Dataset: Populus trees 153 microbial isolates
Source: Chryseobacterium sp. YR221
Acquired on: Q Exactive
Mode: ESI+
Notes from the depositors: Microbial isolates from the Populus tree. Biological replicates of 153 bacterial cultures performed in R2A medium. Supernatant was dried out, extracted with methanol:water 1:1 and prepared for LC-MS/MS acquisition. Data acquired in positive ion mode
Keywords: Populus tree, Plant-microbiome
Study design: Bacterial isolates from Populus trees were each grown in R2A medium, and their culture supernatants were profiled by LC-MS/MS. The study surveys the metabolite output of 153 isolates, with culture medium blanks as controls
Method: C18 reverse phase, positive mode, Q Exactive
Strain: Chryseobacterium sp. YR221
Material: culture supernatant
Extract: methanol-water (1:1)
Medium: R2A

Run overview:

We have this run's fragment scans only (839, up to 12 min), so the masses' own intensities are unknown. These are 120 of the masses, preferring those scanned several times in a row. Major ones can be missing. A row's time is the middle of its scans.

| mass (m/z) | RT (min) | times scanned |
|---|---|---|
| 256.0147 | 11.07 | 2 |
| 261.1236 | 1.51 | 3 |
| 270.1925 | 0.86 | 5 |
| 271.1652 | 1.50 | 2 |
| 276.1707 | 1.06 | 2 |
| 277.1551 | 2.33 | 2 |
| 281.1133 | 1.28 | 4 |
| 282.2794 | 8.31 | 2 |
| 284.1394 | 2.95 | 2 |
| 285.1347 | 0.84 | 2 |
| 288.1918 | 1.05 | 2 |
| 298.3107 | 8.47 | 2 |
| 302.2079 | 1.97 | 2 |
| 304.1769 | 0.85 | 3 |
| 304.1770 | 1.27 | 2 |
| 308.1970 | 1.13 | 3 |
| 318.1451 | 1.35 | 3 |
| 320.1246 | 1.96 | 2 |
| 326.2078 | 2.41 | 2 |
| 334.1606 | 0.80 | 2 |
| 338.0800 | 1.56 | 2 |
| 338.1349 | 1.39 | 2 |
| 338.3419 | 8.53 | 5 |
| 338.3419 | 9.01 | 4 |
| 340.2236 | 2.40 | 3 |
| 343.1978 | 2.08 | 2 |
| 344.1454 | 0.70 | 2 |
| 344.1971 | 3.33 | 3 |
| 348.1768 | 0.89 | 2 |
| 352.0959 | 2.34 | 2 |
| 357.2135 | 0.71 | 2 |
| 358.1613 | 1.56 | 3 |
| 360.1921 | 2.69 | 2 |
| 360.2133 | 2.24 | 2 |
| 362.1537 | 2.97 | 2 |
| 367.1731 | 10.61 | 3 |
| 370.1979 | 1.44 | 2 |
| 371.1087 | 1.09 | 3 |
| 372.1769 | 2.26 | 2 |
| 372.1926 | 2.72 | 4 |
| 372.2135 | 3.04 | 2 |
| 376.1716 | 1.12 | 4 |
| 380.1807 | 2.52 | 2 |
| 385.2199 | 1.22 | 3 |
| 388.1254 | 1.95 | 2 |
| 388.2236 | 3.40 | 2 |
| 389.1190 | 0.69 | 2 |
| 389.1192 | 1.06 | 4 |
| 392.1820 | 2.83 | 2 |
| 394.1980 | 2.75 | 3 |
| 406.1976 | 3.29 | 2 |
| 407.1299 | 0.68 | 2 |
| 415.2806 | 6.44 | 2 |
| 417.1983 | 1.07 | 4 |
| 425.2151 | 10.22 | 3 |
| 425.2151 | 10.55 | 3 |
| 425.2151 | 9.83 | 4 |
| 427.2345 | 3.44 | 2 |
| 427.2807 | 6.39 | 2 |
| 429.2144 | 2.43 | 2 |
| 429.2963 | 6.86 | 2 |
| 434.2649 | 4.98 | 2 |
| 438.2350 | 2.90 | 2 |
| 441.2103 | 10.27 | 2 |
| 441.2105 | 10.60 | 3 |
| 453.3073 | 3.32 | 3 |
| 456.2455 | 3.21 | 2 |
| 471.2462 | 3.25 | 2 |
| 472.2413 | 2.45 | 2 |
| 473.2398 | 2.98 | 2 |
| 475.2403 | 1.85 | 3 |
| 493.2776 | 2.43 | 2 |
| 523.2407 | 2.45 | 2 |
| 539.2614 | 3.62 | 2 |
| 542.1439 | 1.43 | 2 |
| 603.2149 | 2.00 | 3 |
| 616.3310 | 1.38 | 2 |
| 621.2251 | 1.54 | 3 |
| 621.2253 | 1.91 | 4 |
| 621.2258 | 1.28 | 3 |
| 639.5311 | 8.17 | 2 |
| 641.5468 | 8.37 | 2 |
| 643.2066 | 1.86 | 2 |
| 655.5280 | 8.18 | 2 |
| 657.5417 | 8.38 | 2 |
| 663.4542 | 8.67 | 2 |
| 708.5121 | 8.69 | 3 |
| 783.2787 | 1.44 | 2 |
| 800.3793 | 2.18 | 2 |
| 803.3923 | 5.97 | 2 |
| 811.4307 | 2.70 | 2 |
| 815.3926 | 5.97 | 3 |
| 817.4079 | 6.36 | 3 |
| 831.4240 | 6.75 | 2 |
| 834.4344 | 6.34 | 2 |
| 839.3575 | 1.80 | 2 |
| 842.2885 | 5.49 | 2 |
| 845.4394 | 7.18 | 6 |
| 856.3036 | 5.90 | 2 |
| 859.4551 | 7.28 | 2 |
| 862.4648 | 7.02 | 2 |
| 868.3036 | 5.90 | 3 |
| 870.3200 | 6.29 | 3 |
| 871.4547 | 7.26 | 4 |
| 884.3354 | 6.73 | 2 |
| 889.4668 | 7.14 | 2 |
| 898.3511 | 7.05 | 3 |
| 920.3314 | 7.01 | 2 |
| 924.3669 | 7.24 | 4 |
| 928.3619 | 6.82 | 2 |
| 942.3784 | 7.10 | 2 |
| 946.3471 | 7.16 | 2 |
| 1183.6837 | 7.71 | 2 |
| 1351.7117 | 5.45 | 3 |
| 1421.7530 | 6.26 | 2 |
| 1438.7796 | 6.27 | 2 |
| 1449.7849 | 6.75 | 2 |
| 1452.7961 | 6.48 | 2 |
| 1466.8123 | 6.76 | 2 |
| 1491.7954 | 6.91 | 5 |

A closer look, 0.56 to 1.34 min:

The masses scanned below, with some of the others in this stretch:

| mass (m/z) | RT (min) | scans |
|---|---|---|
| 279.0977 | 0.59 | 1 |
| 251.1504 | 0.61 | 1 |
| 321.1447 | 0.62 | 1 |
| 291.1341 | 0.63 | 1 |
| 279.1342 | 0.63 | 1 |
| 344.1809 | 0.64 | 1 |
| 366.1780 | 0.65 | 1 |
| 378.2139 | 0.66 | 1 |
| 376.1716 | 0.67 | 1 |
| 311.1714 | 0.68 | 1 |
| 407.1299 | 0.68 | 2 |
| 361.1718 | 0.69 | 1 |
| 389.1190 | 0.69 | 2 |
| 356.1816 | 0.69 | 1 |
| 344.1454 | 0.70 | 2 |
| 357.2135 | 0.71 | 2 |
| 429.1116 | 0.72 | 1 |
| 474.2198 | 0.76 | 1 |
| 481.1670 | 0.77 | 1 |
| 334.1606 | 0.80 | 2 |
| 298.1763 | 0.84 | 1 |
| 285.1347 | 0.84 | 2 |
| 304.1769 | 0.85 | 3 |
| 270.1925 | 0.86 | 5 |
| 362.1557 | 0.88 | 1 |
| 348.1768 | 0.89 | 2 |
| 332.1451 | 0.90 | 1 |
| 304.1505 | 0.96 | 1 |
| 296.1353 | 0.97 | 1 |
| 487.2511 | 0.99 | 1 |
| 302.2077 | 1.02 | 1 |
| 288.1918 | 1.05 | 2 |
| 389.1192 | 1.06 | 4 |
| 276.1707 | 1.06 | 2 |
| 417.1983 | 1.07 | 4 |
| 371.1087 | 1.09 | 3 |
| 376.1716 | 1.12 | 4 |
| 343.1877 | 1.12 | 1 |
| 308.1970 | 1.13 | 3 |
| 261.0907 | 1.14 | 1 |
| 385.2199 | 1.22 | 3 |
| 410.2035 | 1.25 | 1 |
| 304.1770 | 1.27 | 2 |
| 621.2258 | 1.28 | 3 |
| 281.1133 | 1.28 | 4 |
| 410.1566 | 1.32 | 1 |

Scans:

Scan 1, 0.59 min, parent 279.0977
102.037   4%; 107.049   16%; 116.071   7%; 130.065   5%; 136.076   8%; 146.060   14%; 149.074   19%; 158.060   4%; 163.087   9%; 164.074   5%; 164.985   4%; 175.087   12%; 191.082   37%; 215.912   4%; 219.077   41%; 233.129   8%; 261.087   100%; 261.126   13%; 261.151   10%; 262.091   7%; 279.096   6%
Likely formula C13H14N2O5 ([M+H]+, ion C13H15N2O5+). (p = 0.98). Likely class: Carboxylic acids and derivatives.
Fragment ions:
- 279.096 precursor
- 261.087 C13H13N2O4+ loss of H2O
- 219.077 C11H11N2O3+ loss of C2H4O2
- 191.082 C10H11N2O2+ loss of C3H4O3
- 175.087 C10H11N2O+ loss of C3H4O4
- 163.087 C9H11N2O+ loss of C4H4O4
- 158.060 C10H8NO+ loss of C3H7NO4
- 146.060 C9H8NO+ loss of C4H7NO4
- 136.076 C8H10NO+ loss of C5H5NO4
- 130.065 C9H8N+ loss of C4H7NO5
- 116.071 C5H10NO2+ loss of C8H5NO3
- 107.049 C7H7O+ loss of C6H8N2O4

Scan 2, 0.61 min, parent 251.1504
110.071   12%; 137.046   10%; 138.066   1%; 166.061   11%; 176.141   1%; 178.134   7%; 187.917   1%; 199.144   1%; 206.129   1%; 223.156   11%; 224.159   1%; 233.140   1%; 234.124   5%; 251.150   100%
Likely formula C12H18N4O2 ([M+H]+, ion C12H19N4O2+). (p = 0.92).
Fragment ions:
- 251.150 precursor
- 234.124 C12H16N3O2+ loss of NH3
- 233.140 C12H17N4O+ loss of H2O
- 223.156 C11H19N4O+ loss of CO
- 206.129 C11H16N3O+ loss of CH3NO
- 178.134 C10H16N3+ loss of C2H3NO2
- 166.061 C7H8N3O2+ loss of C5H11N
- 138.066 C6H8N3O+ loss of C6H11NO
- 137.046 C5H5N4O+ loss of C7H14O
- 110.071 C5H8N3+ loss of C7H11NO2
Chance of each structure for C12H18N4O2 [M+H]+:
- Cyclo(histidyl-leucyl), CC(C)CC1NC(=O)C(Cc2cnc[nH]2)NC1=O (20%)
- other (80%)

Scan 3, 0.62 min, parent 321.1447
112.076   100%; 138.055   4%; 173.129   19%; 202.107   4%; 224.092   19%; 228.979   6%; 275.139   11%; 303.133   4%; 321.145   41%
Likely formula C16H20N2O5 ([M+H]+, ion C16H21N2O5+). (p = 0.97).
Fragment ions:
- 321.145 precursor
- 275.139 C15H19N2O3+ loss of CH2O2
- 224.092 C11H14NO4+ loss of C5H7NO
- 202.107 C9H16NO4+ loss of C7H5NO
- 173.129 C8H17N2O2+ loss of C8H4O3
- 138.055 C7H8NO2+ loss of C9H13NO3
- 112.076 C6H10NO+

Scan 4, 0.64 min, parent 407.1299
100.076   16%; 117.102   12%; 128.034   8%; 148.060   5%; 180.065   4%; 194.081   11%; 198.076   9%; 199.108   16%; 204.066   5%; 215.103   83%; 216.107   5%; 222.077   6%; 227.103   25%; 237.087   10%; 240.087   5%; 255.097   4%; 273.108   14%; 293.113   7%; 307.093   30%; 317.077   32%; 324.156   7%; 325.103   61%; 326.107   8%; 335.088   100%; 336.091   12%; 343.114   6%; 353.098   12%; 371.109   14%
Likely formula C15H22N2O11 ([M+H]+, ion C15H23N2O11+). (p = 0.96).
Fragment ions:
- 371.109 C15H19N2O9+ loss of 2 H2O
- 353.098 C15H17N2O8+ loss of 3 H2O
- 343.114 C14H19N2O8+ loss of CH2O2 + H2O
- 335.088 C15H15N2O7+
- 325.103 C14H17N2O7+
- 317.077 C15H13N2O6+
- 307.093 C14H15N2O6+
- 293.113 C14H17N2O5+
- 273.108 C11H17N2O6+ loss of C4H6O5
- 255.097 C11H15N2O5+ loss of C4H8O6
- 240.087 C11H14NO5+ loss of C4H9NO6
- 237.087 C11H13N2O4+ loss of C4H10O7
- 227.103 C10H15N2O4+ loss of C5H8O7
- 222.077 C11H12NO4+ loss of C4H11NO7
- 215.103 C9H15N2O4+ loss of C6H8O7
- 204.066 C11H10NO3+
- 199.108 C9H15N2O3+
- 198.076 C9H12NO4+
- 194.081 C10H12NO3+
- 180.065 C9H10NO3+
- 148.060 C5H10NO4+
- 128.034 C5H6NO3+
- 117.102 C5H13N2O+
- 100.076 C5H10NO+

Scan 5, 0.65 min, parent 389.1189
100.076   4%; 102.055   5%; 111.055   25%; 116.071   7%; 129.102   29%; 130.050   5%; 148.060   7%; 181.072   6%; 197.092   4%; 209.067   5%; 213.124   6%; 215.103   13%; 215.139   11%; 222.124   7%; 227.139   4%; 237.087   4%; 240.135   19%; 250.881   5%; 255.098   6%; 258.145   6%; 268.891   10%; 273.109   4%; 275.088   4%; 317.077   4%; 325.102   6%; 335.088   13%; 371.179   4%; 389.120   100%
Likely formula C15H20N2O10 ([M+H]+, ion C15H21N2O10+). This scan alone may not settle the call. (p = 0.73).
Fragment ions:
- 389.120 precursor
- 335.088 C15H15N2O7+ loss of 3 H2O
- 325.102 C14H17N2O7+ loss of CH2O2 + H2O
- 317.077 C15H13N2O6+
- 275.088 C10H15N2O7+ loss of C5H6O3
- 273.109 C11H17N2O6+ loss of C4H4O4
- 255.098 C11H15N2O5+ loss of C4H6O5
- 237.087 C11H13N2O4+ loss of C4H8O6
- 227.139 C11H19N2O3+ loss of C4H2O7
- 215.103 C9H15N2O4+ loss of C6H6O6
- 213.124 C10H17N2O3+ loss of C5H4O7
- 197.092 C9H13N2O3+ loss of C6H8O7
- 148.060 C5H10NO4+
- 130.050 C5H8NO3+
- 129.102 C6H13N2O+
- 116.071 C5H10NO2+
- 111.055 C5H7N2O+
- 102.055 C4H8NO2+
- 100.076 C5H10NO+

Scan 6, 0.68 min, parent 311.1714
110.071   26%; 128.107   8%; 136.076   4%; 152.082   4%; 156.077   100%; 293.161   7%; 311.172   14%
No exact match. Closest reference: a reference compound, CCCCC(=O)NC(Cc1c[nH]cn1)C(=O)O ([M+H]+ 240.1343), shifted by +71.0371 (+C3H5NO). (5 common, 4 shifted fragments) So [M+H]+ of C14H22N4O4. The formula is firmer than the structure.
Fragment ions:
- 311.172 precursor
- 293.161 C14H21N4O3+ loss of H2O
- 156.077 C6H10N3O2+ loss of C8H13NO2
- 136.076 C8H10NO+ loss of C6H13N3O3
- 128.107 C7H14NO+ loss of C7H9N3O3
- 110.071 C5H8N3+

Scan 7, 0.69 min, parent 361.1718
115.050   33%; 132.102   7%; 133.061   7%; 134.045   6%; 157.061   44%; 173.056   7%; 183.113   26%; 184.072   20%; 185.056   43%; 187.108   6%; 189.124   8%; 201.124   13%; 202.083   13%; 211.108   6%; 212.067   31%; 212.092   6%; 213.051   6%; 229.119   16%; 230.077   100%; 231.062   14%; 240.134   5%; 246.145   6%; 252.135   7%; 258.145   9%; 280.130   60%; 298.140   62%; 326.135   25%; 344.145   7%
Likely formula C14H24N4O7 ([M+H]+, ion C14H25N4O7+). (p = 0.99).
Fragment ions:
- 344.145 C14H22N3O7+ loss of NH3
- 326.135 C14H20N3O6+ loss of H2O + NH3
- 298.140 C13H20N3O5+ loss of CH5NO2
- 280.130 C13H18N3O4+
- 258.145 C11H20N3O4+ loss of C3H5NO3
- 252.135 C12H18N3O3+ loss of C2H7NO4
- 246.145 C10H20N3O4+ loss of C4H5NO3
- 240.134 C11H18N3O3+ loss of C3H7NO4
- 231.062 C8H11N2O6+ loss of C6H14N2O
- 230.077 C8H12N3O5+ loss of C6H13NO2
- 229.119 C10H17N2O4+ loss of C4H8N2O3
- 213.051 C8H9N2O5+ loss of C6H16N2O2
- 212.092 C10H14NO4+ loss of C4H11N3O3
- 212.067 C8H10N3O4+ loss of C6H15NO3
- 211.108 C10H15N2O3+ loss of C4H10N2O4
- 202.083 C7H12N3O4+ loss of C7H13NO3
- 201.124 C9H17N2O3+ loss of C5H8N2O4
- 189.124 C8H17N2O3+ loss of C6H8N2O4
- 187.108 C8H15N2O3+ loss of C6H10N2O4
- 185.056 C7H9N2O4+ loss of C7H16N2O3
- 184.072 C7H10N3O3+ loss of C7H15NO4
- 183.113 C9H15N2O2+ loss of C5H10N2O5
- 173.056 C6H9N2O4+ loss of C8H16N2O3
- 157.061 C6H9N2O3+
- 134.045 C4H8NO4+
- 133.061 C4H9N2O3+
- 132.102 C6H14NO2+
- 115.050 C4H7N2O2+

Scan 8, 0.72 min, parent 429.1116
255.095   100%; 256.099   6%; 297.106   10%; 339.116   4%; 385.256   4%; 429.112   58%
Comes out with scan 4, and together they fit one molecule, C15H22N2O11, as [M+H]+ there and [M+Na]+ here. So this ion is probably C15H22N2NaO11+.
Fragment ions:
- 429.112 precursor
- 339.116 C13H20N2NaO7+ loss of C2H2O4
- 297.106 C11H18N2NaO6+ loss of C4H4O5
- 255.095 C9H16N2NaO5+ loss of C6H6O6

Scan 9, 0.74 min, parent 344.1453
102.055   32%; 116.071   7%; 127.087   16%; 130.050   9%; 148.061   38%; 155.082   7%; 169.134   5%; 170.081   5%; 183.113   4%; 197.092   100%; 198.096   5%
Comes out with scan 7, and the two masses fit one molecule, C14H24N4O7, as [M+H]+ there and [M+H-NH3]+ here. The ion is then C14H22N3O7+.
Fragment ions:
- 197.092 C9H13N2O3+ loss of C5H9NO4
- 183.113 C9H15N2O2+ loss of C5H7NO5
- 170.081 C8H12NO3+ loss of C6H10N2O4
- 169.134 C9H17N2O+ loss of C5H5NO6
- 155.082 C7H11N2O2+ loss of C7H11NO5
- 148.061 C5H10NO4+ loss of C9H12N2O3
- 130.050 C5H8NO3+
- 127.087 C6H11N2O+
- 116.071 C5H10NO2+
- 102.055 C4H8NO2+

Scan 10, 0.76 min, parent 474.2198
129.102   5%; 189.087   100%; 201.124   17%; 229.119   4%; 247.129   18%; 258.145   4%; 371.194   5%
Not annotated.

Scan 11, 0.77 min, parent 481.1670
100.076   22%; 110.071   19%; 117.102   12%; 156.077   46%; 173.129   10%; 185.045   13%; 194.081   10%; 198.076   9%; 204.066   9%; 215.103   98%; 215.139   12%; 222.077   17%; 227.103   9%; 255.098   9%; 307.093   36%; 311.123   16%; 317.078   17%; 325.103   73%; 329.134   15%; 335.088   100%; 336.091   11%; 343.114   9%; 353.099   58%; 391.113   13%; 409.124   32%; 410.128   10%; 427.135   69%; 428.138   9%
Neutral losses: 3 H2O to 427.135. By mass alone: 173.129 C8H17N2O2+, 156.077 C6H10N3O2+, 117.102 C5H13N2O+, 110.071 C5H8N3+, 100.076 C5H10NO+.

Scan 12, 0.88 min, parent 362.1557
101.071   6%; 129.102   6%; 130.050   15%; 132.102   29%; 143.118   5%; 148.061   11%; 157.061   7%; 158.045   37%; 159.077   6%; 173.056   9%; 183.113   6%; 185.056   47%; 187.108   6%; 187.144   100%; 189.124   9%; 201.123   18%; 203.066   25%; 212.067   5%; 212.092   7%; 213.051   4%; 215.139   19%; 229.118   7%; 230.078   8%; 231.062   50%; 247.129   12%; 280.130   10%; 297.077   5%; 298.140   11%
Likely formula C14H23N3O8 ([M+H]+, ion C14H24N3O8+). (p = 0.99).
Fragment ions:
- 298.140 C13H20N3O5+ loss of CH2O2 + H2O
- 280.130 C13H18N3O4+
- 247.129 C10H19N2O5+ loss of C4H5NO3
- 231.062 C8H11N2O6+ loss of C6H13NO2
- 230.078 C8H12N3O5+ loss of C6H12O3
- 229.118 C10H17N2O4+ loss of C4H7NO4
- 215.139 C10H19N2O3+ loss of C4H5NO5
- 213.051 C8H9N2O5+ loss of C6H15NO3
- 212.092 C10H14NO4+ loss of C4H10N2O4
- 212.067 C8H10N3O4+ loss of C6H14O4
- 203.066 C7H11N2O5+ loss of C7H13NO3
- 201.123 C9H17N2O3+ loss of C5H7NO5
- 189.124 C8H17N2O3+ loss of C6H7NO5
- 187.144 C9H19N2O2+ loss of C5H5NO6
- 187.108 C8H15N2O3+ loss of C6H9NO5
- 185.056 C7H9N2O4+ loss of C7H15NO4
- 183.113 C9H15N2O2+ loss of C5H9NO6
- 173.056 C6H9N2O4+ loss of C8H15NO4
- 159.077 C6H11N2O3+
- 158.045 C6H8NO4+
- 157.061 C6H9N2O3+
- 148.061 C5H10NO4+
- 143.118 C7H15N2O+
- 132.102 C6H14NO2+
- 130.050 C5H8NO3+
- 129.102 C6H13N2O+
- 101.071 C4H9N2O+
Chance of each structure for C14H23N3O8 [M+H]+:
- Asp-Asp-Ile, CCC(C)C(NC(=O)C(CC(=O)O)NC(=O)C(N)CC(=O)O)C(=O)O (12%)
- Asp-Asp-Leu, CC(C)CC(NC(=O)C(CC(=O)O)NC(=O)C(N)CC(=O)O)C(=O)O (7%)
- other (81%)

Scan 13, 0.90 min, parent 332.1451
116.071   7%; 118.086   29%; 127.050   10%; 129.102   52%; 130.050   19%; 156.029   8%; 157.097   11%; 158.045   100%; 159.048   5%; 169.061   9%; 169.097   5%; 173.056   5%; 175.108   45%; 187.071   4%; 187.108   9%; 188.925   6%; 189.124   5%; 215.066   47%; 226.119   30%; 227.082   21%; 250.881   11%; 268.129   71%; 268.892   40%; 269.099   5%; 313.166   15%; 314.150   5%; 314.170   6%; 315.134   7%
Likely formula C13H21N3O7 ([M+H]+, ion C13H22N3O7+). (p = 0.99).
Fragment ions:
- 268.129 C12H18N3O4+ loss of CH2O2 + H2O
- 226.119 C10H16N3O3+ loss of C3H6O4
- 215.066 C8H11N2O5+ loss of C5H11NO2
- 189.124 C8H17N2O3+ loss of C5H5NO4
- 187.108 C8H15N2O3+ loss of C5H7NO4
- 187.071 C7H11N2O4+ loss of C6H11NO3
- 175.108 C7H15N2O3+ loss of C6H7NO4
- 173.056 C6H9N2O4+ loss of C7H13NO3
- 169.097 C8H13N2O2+ loss of C5H9NO5
- 169.061 C7H9N2O3+ loss of C6H13NO4
- 158.045 C6H8NO4+ loss of C7H14N2O3
- 157.097 C7H13N2O2+ loss of C6H9NO5
- 156.029 C6H6NO4+ loss of C7H16N2O3
- 130.050 C5H8NO3+
- 129.102 C6H13N2O+
- 127.050 C5H7N2O2+
- 118.086 C5H12NO2+
- 116.071 C5H10NO2+
Chance of each structure for C13H21N3O7 [M+H]+:
- CC(=O)NC(CC(=O)O)C(=O)NCC(=O)NC(C(=O)O)C(C)C (in silico) (12%)
- other (88%)

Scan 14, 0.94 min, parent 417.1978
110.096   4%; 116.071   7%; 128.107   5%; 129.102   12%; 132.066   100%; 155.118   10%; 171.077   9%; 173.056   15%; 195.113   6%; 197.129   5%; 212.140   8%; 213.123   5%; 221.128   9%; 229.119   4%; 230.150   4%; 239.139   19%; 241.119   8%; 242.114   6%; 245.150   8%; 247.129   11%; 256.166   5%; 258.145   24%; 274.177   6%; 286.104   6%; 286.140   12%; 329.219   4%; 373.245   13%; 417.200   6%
Likely formula C17H28N4O8 ([M+H]+, ion C17H29N4O8+). (p = 0.94).
Fragment ions:
- 417.200 precursor
- 329.219 C15H29N4O4+ loss of C2O4
- 286.140 C12H20N3O5+ loss of C5H9NO3
- 286.104 C11H16N3O6+ loss of C6H13NO2
- 274.177 C12H24N3O4+ loss of C5H5NO4
- 258.145 C11H20N3O4+ loss of C6H9NO4
- 256.166 C12H22N3O3+ loss of C5H7NO5
- 247.129 C10H19N2O5+ loss of C7H10N2O3
- 245.150 C11H21N2O4+ loss of C6H8N2O4
- 242.114 C10H16N3O4+ loss of C7H13NO4
- 241.119 C11H17N2O4+ loss of C6H12N2O4
- 239.139 C12H19N2O3+ loss of C5H10N2O5
- 230.150 C10H20N3O3+ loss of C7H9NO5
- 229.119 C10H17N2O4+ loss of C7H12N2O4
- 221.128 C12H17N2O2+ loss of C5H12N2O6
- 213.123 C10H17N2O3+
- 212.140 C10H18N3O2+
- 197.129 C10H17N2O2+
- 195.113 C10H15N2O2+
- 173.056 C6H9N2O4+
- 171.077 C7H11N2O3+
- 155.118 C8H15N2O+
- 132.066 C5H10NO3+
- 129.102 C6H13N2O+
- 128.107 C7H14NO+
- 116.071 C5H10NO2+
- 110.096 C7H12N+
Chance of each structure for C17H28N4O8 [M+H]+:
- CCC(C)C(NC(=O)C(CC(=O)O)NC(=O)CN)C(=O)N1CC(O)CC1C(=O)O (in silico) (15%)
- other (85%)

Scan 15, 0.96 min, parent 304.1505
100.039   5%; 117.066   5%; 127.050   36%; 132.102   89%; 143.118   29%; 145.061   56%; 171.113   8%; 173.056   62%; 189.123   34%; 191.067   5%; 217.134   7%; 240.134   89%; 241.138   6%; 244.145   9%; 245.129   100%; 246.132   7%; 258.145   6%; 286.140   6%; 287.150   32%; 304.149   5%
Likely formula C12H21N3O6 ([M+H]+, ion C12H22N3O6+). (p = 1.00).
Fragment ions:
- 304.149 precursor
- 286.140 C12H20N3O5+ loss of H2O
- 258.145 C11H20N3O4+ loss of CH2O2
- 240.134 C11H18N3O3+ loss of CH2O2 + H2O
- 191.067 C6H11N2O5+ loss of C6H11NO
- 189.123 C8H17N2O3+ loss of C4H5NO3
- 173.056 C6H9N2O4+ loss of C6H13NO2
- 171.113 C8H15N2O2+ loss of C4H7NO4
- 145.061 C5H9N2O3+ loss of C7H13NO3
- 143.118 C7H15N2O+ loss of C5H7NO5
- 132.102 C6H14NO2+ loss of C6H8N2O4
- 127.050 C5H7N2O2+ loss of C7H15NO4
- 117.066 C4H9N2O2+ loss of C8H13NO4
- 100.039 C4H6NO2+

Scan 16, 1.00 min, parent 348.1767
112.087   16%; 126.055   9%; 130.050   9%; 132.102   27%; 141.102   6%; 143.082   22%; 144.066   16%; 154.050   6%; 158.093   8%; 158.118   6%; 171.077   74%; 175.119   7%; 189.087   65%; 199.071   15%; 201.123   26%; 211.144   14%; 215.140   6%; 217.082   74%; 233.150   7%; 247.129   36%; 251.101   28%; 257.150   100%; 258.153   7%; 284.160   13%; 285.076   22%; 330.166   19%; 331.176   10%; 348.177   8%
Likely formula C14H25N3O7 ([M+H]+, ion C14H26N3O7+). (p = 0.96).
Fragment ions:
- 348.177 precursor
- 330.166 C14H24N3O6+ loss of H2O
- 284.160 C13H22N3O4+ loss of CH2O2 + H2O
- 257.150 C12H21N2O4+ loss of C2H5NO3
- 247.129 C10H19N2O5+ loss of C4H7NO2
- 233.150 C10H21N2O4+ loss of C4H5NO3
- 217.082 C8H13N2O5+ loss of C6H13NO2
- 215.140 C10H19N2O3+ loss of C4H7NO4
- 211.144 C11H19N2O2+ loss of C3H7NO5
- 201.123 C9H17N2O3+ loss of C5H9NO4
- 199.071 C8H11N2O4+ loss of C6H15NO3
- 189.087 C7H13N2O4+ loss of C7H13NO3
- 171.077 C7H11N2O3+ loss of C7H15NO4
- 158.118 C8H16NO2+ loss of C6H10N2O5
- 158.093 C6H12N3O2+ loss of C8H14O5
- 154.050 C7H8NO3+ loss of C7H18N2O4
- 144.066 C6H10NO3+
- 143.082 C6H11N2O2+
- 141.102 C7H13N2O+
- 132.102 C6H14NO2+
- 130.050 C5H8NO3+
- 126.055 C6H8NO2+
- 112.087 C5H10N3+

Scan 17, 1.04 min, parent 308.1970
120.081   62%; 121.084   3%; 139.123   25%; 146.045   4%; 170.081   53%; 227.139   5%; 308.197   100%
The ion is C16H26N3O3+. (p = 0.92).
Fragment ions:
- 308.197 precursor
- 227.139 C11H19N2O3+ loss of C5H7N
- 170.081 C8H12NO3+ loss of C8H14N2
- 139.123 C8H15N2+ loss of C8H11NO3
- 120.081 C8H10N+ loss of C8H16N2O3

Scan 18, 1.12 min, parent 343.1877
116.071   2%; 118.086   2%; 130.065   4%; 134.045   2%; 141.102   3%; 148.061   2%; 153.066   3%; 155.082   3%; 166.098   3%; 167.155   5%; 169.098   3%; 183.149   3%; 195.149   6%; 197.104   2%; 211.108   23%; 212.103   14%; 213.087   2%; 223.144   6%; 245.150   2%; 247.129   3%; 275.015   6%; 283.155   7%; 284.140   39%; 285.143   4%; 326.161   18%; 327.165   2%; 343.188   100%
Likely formula C17H22N6O2 ([M+H]+, ion C17H23N6O2+). (p = 0.97).
Fragment ions:
- 343.188 precursor
- 326.161 C17H20N5O2+ loss of NH3
- 284.140 C16H18N3O2+ loss of CH5N3
- 283.155 C16H19N4O+ loss of CH4N2O
- 223.144 C12H19N2O2+ loss of C5H4N4
- 197.104 C8H13N4O2+ loss of C9H10N2
- 195.149 C11H19N2O+ loss of C6H4N4O
- 183.149 C10H19N2O+ loss of C7H4N4O
- 169.098 C8H13N2O2+ loss of C9H10N4
- 167.155 C10H19N2+ loss of C7H4N4O2
- 166.098 C8H12N3O+ loss of C9H11N3O
- 155.082 C7H11N2O2+ loss of C10H12N4
- 153.066 C7H9N2O2+ loss of C10H14N4
- 141.102 C7H13N2O+
- 130.065 C9H8N+
- 118.086 C5H12NO2+
- 116.071 C5H10NO2+

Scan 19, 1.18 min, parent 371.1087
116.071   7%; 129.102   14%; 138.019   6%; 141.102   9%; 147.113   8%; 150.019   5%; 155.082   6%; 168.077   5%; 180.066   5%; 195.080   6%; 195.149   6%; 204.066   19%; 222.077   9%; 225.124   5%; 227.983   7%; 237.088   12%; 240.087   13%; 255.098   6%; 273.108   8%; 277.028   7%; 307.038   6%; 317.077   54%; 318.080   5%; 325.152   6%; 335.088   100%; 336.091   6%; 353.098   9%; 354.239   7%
Ion formula probably C15H19N2O9+. (p = 0.61).
Fragment ions:
- 353.098 C15H17N2O8+ loss of H2O
- 335.088 C15H15N2O7+ loss of 2 H2O
- 317.077 C15H13N2O6+ loss of 3 H2O
- 273.108 C11H17N2O6+ loss of C4H2O3
- 255.098 C11H15N2O5+ loss of C4H4O4
- 240.087 C11H14NO5+ loss of C4H5NO4
- 237.088 C11H13N2O4+ loss of C4H6O5
- 225.124 C11H17N2O3+ loss of C4H2O6
- 222.077 C11H12NO4+ loss of C4H7NO5
- 204.066 C11H10NO3+ loss of C4H9NO6
- 195.080 C14H11O+
- 180.066 C9H10NO3+ loss of C6H9NO6
- 155.082 C7H11N2O2+
- 150.019 C7H4NO3+
- 141.102 C7H13N2O+
- 138.019 C6H4NO3+
- 129.102 C6H13N2O+
- 116.071 C5H10NO2+

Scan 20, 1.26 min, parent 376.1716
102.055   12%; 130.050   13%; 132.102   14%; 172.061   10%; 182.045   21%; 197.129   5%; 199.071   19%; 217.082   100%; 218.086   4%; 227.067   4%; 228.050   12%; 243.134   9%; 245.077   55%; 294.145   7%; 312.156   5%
Likely formula C15H25N3O8 ([M+H]+, ion C15H26N3O8+). (p = 0.94).
Fragment ions:
- 312.156 C14H22N3O5+ loss of CH2O2 + H2O
- 294.145 C14H20N3O4+
- 245.077 C9H13N2O6+ loss of C6H13NO2
- 243.134 C11H19N2O4+ loss of C4H7NO4
- 228.050 C9H10NO6+ loss of C6H16N2O2
- 227.067 C9H11N2O5+ loss of C6H15NO3
- 217.082 C8H13N2O5+ loss of C7H13NO3
- 199.071 C8H11N2O4+ loss of C7H15NO4
- 197.129 C10H17N2O2+ loss of C5H9NO6
- 182.045 C8H8NO4+ loss of C7H18N2O4
- 172.061 C7H10NO4+
- 132.102 C6H14NO2+
- 130.050 C5H8NO3+
- 102.055 C4H8NO2+

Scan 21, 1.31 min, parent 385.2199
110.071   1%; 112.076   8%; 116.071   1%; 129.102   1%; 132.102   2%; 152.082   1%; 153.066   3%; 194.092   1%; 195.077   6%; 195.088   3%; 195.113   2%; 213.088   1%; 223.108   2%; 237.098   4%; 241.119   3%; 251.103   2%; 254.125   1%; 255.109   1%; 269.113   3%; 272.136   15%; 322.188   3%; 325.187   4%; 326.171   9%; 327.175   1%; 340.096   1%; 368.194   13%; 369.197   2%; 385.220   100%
Best formula C16H28N6O5 as [M+H]+; not identified further.
Fragment ions:
- 385.220 precursor
- 368.194 C16H26N5O5+ loss of NH3
- 326.171 C15H24N3O5+ loss of CH5N3
- 325.187 C15H25N4O4+ loss of CH4N2O
- 322.188 C15H24N5O3+ loss of CH5NO2
- 272.136 C10H18N5O4+ loss of C6H11NO
- 269.113 C12H17N2O5+ loss of C4H12N4
- 255.109 C10H15N4O4+ loss of C6H14N2O
- 254.125 C10H16N5O3+ loss of C6H13NO2
- 251.103 C12H15N2O4+ loss of C4H14N4O
- 241.119 C11H17N2O4+ loss of C5H12N4O
- 237.098 C10H13N4O3+ loss of C6H16N2O2
- 223.108 C11H15N2O3+ loss of C5H14N4O2
- 213.088 C9H13N2O4+ loss of C7H16N4O
- 195.113 C10H15N2O2+ loss of C6H14N4O3
- 195.088 C8H11N4O2+ loss of C8H18N2O3
- 195.077 C9H11N2O3+ loss of C7H18N4O2
- 194.092 C9H12N3O2+ loss of C7H17N3O3
- 153.066 C7H9N2O2+
- 152.082 C7H10N3O+
- 132.102 C6H14NO2+
- 129.102 C6H13N2O+
- 116.071 C5H10NO2+
- 112.076 C6H10NO+
- 110.071 C5H8N3+

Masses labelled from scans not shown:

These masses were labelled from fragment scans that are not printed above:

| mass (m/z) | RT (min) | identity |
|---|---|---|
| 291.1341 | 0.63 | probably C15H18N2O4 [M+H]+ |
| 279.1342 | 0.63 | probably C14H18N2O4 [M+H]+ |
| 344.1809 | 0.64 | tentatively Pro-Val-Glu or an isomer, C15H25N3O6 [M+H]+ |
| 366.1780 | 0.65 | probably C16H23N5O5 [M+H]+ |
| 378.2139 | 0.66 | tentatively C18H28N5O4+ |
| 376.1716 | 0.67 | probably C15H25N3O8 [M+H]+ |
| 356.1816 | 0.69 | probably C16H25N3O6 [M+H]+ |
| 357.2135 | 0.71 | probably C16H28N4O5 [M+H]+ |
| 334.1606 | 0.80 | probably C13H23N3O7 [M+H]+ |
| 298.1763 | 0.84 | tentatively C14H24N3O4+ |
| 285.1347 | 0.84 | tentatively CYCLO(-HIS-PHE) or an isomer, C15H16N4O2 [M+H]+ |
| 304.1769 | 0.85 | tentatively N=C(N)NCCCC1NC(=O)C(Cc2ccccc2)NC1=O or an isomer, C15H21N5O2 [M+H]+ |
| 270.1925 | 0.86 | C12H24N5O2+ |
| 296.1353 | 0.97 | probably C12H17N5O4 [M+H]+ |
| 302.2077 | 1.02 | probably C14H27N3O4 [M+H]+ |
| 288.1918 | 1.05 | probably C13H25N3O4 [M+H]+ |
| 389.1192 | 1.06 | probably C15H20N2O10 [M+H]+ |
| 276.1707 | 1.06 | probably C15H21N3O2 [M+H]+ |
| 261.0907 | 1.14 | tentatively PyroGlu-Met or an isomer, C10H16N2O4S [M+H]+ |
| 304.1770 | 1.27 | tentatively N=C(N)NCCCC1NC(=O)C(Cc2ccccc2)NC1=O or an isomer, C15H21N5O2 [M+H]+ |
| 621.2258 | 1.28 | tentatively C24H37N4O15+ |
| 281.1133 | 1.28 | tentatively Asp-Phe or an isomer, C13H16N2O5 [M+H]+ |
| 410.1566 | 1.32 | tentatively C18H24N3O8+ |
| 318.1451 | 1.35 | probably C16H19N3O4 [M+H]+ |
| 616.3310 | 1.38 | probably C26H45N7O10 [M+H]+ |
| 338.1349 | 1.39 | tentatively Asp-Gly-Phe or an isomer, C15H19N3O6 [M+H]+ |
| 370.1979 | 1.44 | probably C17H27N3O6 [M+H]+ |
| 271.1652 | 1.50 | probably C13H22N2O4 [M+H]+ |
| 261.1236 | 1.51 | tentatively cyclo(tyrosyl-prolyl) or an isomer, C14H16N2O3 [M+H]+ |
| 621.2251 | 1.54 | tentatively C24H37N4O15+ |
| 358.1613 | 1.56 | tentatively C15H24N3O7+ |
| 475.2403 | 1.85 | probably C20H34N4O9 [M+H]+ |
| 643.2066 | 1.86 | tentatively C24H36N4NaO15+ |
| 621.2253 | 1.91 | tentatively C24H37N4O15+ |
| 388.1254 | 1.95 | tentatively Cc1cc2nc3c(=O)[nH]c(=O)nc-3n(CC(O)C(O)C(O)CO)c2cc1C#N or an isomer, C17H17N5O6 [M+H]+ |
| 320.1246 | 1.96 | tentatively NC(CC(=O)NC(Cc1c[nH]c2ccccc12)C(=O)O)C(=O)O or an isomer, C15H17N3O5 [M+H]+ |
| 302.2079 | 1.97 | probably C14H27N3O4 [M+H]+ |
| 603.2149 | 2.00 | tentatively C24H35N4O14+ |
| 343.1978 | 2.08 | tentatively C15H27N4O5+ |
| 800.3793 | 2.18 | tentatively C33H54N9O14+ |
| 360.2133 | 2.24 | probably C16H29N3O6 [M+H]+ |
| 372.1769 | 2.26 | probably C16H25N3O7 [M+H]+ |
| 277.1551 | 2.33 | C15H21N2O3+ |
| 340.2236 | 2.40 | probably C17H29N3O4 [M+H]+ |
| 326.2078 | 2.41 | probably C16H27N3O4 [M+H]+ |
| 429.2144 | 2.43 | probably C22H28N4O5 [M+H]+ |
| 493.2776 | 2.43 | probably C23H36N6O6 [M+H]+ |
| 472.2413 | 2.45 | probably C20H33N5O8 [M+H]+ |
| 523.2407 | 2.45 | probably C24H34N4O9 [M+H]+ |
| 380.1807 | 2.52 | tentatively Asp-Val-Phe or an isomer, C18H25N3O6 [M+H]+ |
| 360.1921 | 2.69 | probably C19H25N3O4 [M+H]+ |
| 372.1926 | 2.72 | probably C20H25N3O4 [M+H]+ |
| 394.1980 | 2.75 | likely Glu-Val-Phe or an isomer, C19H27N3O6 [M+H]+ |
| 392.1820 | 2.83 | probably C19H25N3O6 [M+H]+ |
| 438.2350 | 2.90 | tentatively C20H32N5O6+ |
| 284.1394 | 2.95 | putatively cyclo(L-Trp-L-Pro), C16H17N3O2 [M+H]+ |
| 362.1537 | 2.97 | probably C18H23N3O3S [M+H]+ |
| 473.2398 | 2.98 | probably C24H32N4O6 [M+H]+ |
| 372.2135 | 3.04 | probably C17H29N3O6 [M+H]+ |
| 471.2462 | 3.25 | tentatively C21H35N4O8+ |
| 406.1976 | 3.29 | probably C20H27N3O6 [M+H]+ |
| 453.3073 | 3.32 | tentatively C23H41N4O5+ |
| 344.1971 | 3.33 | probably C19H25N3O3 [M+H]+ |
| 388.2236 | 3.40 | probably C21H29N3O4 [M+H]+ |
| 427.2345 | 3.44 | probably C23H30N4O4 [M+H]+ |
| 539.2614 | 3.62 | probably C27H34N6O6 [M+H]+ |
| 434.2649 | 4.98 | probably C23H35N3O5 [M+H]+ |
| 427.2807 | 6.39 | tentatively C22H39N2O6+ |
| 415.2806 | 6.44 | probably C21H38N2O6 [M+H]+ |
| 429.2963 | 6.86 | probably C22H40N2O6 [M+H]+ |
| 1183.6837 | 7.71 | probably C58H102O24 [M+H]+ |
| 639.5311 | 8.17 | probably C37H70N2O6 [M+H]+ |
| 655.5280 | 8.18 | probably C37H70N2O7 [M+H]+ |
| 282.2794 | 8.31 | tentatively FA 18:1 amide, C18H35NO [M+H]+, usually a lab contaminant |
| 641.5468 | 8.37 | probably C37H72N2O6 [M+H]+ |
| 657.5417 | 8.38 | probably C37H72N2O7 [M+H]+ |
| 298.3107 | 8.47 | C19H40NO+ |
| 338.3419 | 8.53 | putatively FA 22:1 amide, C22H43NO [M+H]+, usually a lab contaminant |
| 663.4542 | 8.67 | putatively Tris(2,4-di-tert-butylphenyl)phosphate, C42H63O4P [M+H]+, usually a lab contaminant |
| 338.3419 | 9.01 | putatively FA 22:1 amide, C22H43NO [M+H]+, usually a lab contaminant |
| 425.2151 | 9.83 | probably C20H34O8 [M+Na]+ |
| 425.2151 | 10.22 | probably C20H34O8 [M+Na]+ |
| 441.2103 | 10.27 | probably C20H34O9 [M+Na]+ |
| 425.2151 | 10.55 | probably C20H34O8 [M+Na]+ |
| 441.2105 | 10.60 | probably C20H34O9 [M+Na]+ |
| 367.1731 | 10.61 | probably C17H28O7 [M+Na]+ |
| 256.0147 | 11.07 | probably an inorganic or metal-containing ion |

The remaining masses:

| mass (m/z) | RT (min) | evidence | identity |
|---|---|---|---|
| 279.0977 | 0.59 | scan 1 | probably C13H14N2O5 [M+H]+ |
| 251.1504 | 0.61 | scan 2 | probably C12H18N4O2 [M+H]+ |
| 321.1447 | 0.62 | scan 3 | probably C16H20N2O5 [M+H]+ |
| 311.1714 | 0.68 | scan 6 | probably C14H22N4O4 [M+H]+ |
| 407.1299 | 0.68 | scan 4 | probably C15H22N2O11 [M+H]+ |
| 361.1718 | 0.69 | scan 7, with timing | probably [M+NH4]+ of the molecule that gives 344.1454 (C14H21N3O7) |
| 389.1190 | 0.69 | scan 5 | probably C15H20N2O10 [M+H]+ |
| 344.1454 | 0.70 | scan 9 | probably C14H21N3O7 [M+H]+ |
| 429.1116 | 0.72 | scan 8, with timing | probably [M+Na]+ of the molecule that gives 407.1299 (C15H22N2O11) |
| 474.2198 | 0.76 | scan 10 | unlabelled |
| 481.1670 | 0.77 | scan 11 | unlabelled |
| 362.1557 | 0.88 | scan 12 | probably C14H23N3O8 [M+H]+ |
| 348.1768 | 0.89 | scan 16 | probably C14H25N3O7 [M+H]+ |
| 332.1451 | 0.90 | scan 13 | probably C13H21N3O7 [M+H]+ |
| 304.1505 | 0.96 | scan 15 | probably C12H21N3O6 [M+H]+ |
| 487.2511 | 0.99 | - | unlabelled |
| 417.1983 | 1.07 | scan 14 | probably C17H28N4O8 [M+H]+ |
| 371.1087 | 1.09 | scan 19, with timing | probably [M+H-H2O]+ of the molecule that gives 389.1192 (C15H20N2O10) |
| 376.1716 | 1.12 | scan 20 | probably C15H25N3O8 [M+H]+ |
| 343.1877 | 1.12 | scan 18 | probably C17H22N6O2 [M+H]+ |
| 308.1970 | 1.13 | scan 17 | C16H26N3O3+ |
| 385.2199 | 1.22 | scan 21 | probably C16H28N6O5 [M+H]+ |
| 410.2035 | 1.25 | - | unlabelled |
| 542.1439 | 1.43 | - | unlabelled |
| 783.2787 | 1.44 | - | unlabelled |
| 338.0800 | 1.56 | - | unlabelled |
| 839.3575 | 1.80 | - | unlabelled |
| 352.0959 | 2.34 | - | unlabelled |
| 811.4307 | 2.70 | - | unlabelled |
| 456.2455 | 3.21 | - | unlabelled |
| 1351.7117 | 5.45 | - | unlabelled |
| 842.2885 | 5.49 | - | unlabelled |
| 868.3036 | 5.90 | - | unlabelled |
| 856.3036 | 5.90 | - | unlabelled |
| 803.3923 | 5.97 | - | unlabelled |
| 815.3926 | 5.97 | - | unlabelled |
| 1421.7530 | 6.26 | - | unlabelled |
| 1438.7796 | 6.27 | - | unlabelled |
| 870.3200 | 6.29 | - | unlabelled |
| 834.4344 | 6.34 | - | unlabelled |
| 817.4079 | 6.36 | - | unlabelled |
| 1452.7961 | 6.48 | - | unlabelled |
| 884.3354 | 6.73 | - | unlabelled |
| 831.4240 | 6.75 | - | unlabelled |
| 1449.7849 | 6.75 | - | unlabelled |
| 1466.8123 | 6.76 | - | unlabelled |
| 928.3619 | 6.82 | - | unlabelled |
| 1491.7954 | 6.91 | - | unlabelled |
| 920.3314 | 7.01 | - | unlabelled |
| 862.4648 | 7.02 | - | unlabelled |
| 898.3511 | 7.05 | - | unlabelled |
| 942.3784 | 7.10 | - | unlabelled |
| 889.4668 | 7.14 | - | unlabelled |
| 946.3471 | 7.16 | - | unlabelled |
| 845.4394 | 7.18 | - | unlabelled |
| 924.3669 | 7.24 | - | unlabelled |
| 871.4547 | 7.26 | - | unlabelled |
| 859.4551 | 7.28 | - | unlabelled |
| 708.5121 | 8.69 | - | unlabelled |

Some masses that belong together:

- At 0.68 min, 2 masses probably come from one molecule, C15H22N2O11: 407.1299 [M+H]+ and 429.1116 [M+Na]+.
- At 0.70 min, 2 masses probably come from one molecule, C14H21N3O7: 344.1454 [M+H]+ and 361.1718 [M+NH4]+.
- At 1.06 min, 2 masses probably come from one molecule, C15H20N2O10: 389.1192 [M+H]+ and 371.1087 [M+H-H2O]+.